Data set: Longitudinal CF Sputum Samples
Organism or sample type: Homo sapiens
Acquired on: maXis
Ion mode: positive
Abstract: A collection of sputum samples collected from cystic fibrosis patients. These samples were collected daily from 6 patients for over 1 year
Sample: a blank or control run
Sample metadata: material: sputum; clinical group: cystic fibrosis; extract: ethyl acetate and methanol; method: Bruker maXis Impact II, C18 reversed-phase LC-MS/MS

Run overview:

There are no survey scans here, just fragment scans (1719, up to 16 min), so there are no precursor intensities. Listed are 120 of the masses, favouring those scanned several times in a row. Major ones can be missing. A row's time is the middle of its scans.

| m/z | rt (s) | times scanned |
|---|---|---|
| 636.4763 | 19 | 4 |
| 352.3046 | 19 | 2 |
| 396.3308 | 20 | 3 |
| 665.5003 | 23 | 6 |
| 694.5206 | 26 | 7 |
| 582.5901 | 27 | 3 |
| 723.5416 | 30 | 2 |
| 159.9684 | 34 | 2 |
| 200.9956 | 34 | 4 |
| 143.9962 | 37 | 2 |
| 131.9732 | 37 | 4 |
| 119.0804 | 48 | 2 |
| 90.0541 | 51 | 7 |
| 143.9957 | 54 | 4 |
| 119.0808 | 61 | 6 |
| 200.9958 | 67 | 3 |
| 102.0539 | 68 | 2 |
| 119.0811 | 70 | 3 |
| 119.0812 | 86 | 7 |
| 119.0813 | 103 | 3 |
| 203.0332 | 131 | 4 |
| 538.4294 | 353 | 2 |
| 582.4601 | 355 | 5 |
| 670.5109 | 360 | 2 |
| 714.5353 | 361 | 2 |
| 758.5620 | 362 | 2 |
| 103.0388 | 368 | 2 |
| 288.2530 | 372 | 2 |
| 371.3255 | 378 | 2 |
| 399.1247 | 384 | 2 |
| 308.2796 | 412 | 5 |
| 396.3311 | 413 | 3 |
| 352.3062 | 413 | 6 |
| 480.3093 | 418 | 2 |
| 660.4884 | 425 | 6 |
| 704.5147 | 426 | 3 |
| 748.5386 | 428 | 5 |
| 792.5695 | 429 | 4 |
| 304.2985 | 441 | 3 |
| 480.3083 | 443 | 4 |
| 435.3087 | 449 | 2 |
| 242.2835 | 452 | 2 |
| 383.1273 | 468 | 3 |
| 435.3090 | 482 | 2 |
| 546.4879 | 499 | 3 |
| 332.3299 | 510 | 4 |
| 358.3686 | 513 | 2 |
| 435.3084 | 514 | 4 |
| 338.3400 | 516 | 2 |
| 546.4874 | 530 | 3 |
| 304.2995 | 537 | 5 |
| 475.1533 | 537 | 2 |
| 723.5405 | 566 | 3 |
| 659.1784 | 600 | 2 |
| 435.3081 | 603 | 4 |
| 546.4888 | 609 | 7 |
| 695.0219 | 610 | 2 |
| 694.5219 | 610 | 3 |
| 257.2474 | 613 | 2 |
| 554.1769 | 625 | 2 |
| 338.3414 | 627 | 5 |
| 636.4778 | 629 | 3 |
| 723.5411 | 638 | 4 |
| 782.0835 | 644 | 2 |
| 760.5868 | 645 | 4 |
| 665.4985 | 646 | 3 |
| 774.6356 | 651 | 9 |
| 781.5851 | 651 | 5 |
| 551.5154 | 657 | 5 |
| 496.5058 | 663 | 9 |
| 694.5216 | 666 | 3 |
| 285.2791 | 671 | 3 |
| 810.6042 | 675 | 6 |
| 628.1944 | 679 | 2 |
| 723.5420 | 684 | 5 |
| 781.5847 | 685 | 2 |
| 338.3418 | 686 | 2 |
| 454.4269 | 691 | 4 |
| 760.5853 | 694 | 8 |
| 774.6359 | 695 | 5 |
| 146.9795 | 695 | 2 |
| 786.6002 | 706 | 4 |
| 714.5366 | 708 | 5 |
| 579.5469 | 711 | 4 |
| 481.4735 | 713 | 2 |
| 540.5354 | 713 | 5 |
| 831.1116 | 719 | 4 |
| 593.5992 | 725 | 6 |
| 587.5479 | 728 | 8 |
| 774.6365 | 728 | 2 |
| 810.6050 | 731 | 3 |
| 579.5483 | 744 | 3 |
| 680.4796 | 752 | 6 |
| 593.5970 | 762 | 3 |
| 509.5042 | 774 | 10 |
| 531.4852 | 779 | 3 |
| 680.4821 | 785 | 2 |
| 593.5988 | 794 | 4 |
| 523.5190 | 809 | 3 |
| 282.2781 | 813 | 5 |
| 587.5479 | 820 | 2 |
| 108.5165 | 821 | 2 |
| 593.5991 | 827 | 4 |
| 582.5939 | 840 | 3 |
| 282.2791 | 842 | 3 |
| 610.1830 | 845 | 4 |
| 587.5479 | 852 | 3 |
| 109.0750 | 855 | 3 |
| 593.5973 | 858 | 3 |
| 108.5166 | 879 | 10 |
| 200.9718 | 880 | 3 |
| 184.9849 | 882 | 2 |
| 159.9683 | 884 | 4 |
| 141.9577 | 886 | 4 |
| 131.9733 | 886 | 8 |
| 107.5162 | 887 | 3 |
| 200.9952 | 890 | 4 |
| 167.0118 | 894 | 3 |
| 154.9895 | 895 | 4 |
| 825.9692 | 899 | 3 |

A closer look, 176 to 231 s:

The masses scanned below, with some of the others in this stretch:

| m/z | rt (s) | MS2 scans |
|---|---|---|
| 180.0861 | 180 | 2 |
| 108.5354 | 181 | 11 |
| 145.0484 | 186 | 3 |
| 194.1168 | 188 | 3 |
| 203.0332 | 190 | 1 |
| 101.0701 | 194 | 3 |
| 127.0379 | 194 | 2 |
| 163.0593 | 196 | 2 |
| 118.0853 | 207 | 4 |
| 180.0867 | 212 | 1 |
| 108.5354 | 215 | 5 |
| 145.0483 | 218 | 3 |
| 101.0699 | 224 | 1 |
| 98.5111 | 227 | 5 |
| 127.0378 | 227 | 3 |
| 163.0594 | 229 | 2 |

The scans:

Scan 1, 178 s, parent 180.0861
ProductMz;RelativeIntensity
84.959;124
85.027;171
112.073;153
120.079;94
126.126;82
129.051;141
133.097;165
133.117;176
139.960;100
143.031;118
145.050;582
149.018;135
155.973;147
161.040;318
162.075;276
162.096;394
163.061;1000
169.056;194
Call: Ion formula probably C6H14NO5+. The call may need more than this one scan.

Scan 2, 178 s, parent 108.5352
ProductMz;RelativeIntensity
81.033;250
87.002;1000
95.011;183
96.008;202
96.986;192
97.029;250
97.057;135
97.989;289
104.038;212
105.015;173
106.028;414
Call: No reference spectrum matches. No formula scored well.

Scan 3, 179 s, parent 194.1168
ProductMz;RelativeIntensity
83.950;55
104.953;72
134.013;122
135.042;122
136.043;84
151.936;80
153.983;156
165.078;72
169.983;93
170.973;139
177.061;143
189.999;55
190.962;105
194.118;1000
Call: Ion formula probably C11H16NO2+. A better scan would help confirm this.

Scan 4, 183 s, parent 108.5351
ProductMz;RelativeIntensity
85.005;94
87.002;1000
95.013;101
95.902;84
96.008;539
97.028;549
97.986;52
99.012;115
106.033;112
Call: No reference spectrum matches. No formula scored well.

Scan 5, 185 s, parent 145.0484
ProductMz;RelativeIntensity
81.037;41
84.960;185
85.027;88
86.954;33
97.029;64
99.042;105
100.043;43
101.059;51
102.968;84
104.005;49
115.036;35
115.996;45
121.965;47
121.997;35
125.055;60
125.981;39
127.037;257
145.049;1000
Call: Ion formula probably C6H9O4+.

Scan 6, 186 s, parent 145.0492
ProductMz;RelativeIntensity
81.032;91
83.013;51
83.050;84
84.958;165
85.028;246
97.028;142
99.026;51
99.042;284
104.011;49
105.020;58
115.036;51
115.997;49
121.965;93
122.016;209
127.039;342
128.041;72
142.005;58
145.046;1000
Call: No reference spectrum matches. No formula scored well. Precursor loses H2O to 127.039, C2H4O2 to 85.028. Small ions: 85.028 C4H5O2+, 83.013 C4H3O2+.

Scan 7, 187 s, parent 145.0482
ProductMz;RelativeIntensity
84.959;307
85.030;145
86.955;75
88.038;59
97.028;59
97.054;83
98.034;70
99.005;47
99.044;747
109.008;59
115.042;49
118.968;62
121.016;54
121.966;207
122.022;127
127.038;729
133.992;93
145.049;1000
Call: Ion formula probably C6H9O4+. A better scan would help confirm this. Confidence 0.88.
Fragment ions: 145.049 = precursor | 127.038 = C6H7O3+ | 99.044 = C5H7O2+ | 97.028 = C5H5O2+

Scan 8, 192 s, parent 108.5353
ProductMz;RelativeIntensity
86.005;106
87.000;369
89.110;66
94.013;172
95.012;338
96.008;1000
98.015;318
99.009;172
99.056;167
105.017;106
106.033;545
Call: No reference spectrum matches. No formula scored well.

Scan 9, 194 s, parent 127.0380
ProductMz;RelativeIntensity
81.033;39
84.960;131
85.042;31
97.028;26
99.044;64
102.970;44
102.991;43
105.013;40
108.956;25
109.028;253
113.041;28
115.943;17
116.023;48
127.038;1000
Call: Composition C6H7O3+; not identified further. Confidence 0.92.
Fragment ions: 127.038 = precursor | 109.028 = C6H5O2+ | 99.044 = C5H7O2+ | 97.028 = C5H5O2+ | 81.033 = C5H5O+

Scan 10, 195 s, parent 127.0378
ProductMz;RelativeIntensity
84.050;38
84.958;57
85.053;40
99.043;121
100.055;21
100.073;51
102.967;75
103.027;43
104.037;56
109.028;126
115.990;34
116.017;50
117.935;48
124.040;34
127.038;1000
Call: Composition C6H7O3+; not identified further. A better scan would help confirm this.

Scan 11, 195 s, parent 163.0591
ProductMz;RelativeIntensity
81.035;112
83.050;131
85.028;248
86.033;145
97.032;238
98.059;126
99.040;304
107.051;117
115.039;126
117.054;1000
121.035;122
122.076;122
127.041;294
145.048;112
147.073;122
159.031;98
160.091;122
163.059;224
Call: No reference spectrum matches. No formula scored well. Precursor loses H2O to 145.048, CH2O2 to 117.054. Small ions: 117.054 C5H9O3+, 115.039 C5H7O3+.

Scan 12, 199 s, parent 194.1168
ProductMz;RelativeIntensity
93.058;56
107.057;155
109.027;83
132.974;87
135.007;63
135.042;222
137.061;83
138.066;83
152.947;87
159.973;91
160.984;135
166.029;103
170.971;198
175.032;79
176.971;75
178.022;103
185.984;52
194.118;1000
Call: Ion formula probably C11H16NO2+.

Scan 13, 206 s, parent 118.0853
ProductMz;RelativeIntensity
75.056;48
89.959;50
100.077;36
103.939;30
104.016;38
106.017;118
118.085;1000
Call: Ion formula probably C5H12NO2+. A better scan would help confirm this.

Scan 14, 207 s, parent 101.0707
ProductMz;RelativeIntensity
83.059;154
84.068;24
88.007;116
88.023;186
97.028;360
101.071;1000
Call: Ion formula probably C4H9N2O+.

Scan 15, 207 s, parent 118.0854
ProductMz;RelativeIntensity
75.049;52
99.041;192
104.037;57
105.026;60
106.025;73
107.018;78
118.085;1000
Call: Ion formula probably C5H12NO2+. A better scan would help confirm this.

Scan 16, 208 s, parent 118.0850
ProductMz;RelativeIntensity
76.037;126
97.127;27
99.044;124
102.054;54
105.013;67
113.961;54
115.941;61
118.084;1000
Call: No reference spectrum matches. No formula scored well. Precursor loses C3H6 to 76.037. Small ions: 102.054 C4H8NO2+.

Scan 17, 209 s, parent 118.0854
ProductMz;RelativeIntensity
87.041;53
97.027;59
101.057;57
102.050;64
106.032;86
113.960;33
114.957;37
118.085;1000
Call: Ion formula probably C5H12NO2+.

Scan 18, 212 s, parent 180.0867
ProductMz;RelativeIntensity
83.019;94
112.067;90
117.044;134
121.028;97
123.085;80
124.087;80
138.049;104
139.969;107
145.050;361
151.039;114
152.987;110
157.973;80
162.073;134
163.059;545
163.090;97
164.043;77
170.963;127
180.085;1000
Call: Ion formula probably C6H14NO5+.

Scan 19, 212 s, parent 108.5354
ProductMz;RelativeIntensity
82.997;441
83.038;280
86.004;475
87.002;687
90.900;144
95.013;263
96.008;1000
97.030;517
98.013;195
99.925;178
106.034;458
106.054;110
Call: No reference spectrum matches. No formula scored well.

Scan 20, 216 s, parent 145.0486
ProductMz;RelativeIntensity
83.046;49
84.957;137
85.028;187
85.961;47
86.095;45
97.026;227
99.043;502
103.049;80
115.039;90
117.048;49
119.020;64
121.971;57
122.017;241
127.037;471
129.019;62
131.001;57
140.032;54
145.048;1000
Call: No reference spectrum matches. No formula scored well. Precursor loses CH2O to 115.039, CH2O2 to 99.043, C2H4O2 to 85.028. Small ions: 115.039 C5H7O3+, 103.049 C3H7N2O2+.

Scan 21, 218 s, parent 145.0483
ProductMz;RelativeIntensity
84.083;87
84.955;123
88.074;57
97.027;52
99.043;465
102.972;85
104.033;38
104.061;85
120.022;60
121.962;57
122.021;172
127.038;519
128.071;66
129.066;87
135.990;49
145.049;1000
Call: Ion formula probably C6H9O4+. Confidence 0.68.
Fragment ions: 145.049 = precursor | 127.038 = C6H7O3+ | 99.043 = C5H7O2+ | 97.027 = C5H5O2+

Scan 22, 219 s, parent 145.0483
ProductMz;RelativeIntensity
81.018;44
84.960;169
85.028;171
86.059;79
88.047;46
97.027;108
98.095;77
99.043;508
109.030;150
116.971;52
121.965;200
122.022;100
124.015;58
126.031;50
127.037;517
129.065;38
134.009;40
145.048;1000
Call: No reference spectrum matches. No formula scored well. Precursor loses H2O to 127.037, CH2O2 to 99.043, C2H4O2 to 85.028. Small ions: 85.028 C4H5O2+.

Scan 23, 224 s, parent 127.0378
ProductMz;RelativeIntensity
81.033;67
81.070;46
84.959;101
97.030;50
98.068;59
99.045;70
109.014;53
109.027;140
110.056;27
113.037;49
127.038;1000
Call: Ion formula probably C6H7O3+. A better scan would help confirm this.

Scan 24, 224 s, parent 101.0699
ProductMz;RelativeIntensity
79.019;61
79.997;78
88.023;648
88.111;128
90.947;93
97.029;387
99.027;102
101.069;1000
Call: C4H9N2O+; most likely C4H8N2O as [M+H]+. No structure assigned. Some main peaks are unassigned, so the spectrum may be mixed.

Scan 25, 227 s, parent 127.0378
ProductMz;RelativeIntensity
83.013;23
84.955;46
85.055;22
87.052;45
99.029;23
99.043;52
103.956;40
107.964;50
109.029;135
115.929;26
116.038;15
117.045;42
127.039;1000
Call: Ion formula probably C6H7O3+. A better scan would help confirm this.

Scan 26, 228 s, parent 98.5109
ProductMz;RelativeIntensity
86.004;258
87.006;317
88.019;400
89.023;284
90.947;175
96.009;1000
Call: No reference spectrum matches. No formula scored well.

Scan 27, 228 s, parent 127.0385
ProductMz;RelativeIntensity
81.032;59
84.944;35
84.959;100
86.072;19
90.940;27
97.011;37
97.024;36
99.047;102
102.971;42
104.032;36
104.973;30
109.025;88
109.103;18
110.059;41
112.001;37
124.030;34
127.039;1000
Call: Ion formula probably C6H7O3+.

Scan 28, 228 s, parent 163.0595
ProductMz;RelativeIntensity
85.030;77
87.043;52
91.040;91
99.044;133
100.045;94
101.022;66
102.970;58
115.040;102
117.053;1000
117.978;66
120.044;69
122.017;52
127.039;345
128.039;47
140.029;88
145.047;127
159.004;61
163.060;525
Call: Composition C6H11O5+; not identified further. A better scan would help confirm this. Confidence 0.98.
Fragment ions: 163.060 = precursor | 127.039 = C6H7O3+ | 117.053 = C5H9O3+ | 115.040 = C5H7O3+ | 101.022 = C4H5O3+ | 99.044 = C5H7O2+ | 91.040 = C3H7O3+ | 87.043 = C4H7O2+

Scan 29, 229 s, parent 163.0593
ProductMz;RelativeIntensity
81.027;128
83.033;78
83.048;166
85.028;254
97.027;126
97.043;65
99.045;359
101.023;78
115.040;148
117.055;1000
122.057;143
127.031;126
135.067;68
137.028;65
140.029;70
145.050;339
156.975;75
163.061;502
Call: Composition C6H11O5+; not identified further. Confidence 0.97.
Fragment ions: 163.061 = precursor | 145.050 = C6H9O4+ | 117.055 = C5H9O3+ | 101.023 = C4H5O3+ | 99.045 = C5H7O2+ | 97.027 = C5H5O2+ | 85.028 = C4H5O2+ | 83.048 = C5H7O+

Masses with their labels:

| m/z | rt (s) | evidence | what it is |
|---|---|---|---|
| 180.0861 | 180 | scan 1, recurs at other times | tentatively C6H14NO5+ (perhaps background, or a peak's tail) |
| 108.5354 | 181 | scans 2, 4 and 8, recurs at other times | unknown (perhaps background, or a peak's tail) |
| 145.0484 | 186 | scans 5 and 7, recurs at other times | tentatively C6H9O4+ (perhaps background, or a peak's tail) |
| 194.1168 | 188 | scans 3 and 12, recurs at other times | tentatively C11H16NO2+ (perhaps background, or a peak's tail) |
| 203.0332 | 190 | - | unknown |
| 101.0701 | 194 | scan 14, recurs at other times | tentatively C4H9N2O+ (perhaps background, or a peak's tail) |
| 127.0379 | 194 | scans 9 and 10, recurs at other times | C6H7O3+ (perhaps background, or a peak's tail) |
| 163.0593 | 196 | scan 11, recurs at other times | unknown (perhaps background, or a peak's tail) |
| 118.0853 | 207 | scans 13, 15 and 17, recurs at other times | tentatively C5H12NO2+ (perhaps background, or a peak's tail) |
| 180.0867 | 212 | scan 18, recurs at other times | tentatively C6H14NO5+ (perhaps background, or a peak's tail) |
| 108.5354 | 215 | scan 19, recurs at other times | unknown (perhaps background, or a peak's tail) |
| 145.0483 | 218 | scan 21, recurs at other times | tentatively C6H9O4+ (perhaps background, or a peak's tail) |
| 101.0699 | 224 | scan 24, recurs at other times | probably C4H8N2O [M+H]+ (the spectrum may be mixed) (perhaps background, or a peak's tail) |
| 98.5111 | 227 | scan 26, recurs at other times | unknown (perhaps background, or a peak's tail) |
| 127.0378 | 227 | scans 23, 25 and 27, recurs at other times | tentatively C6H7O3+ (perhaps background, or a peak's tail) |
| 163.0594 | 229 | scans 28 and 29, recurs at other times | probably C6H11O5+ (perhaps background, or a peak's tail) |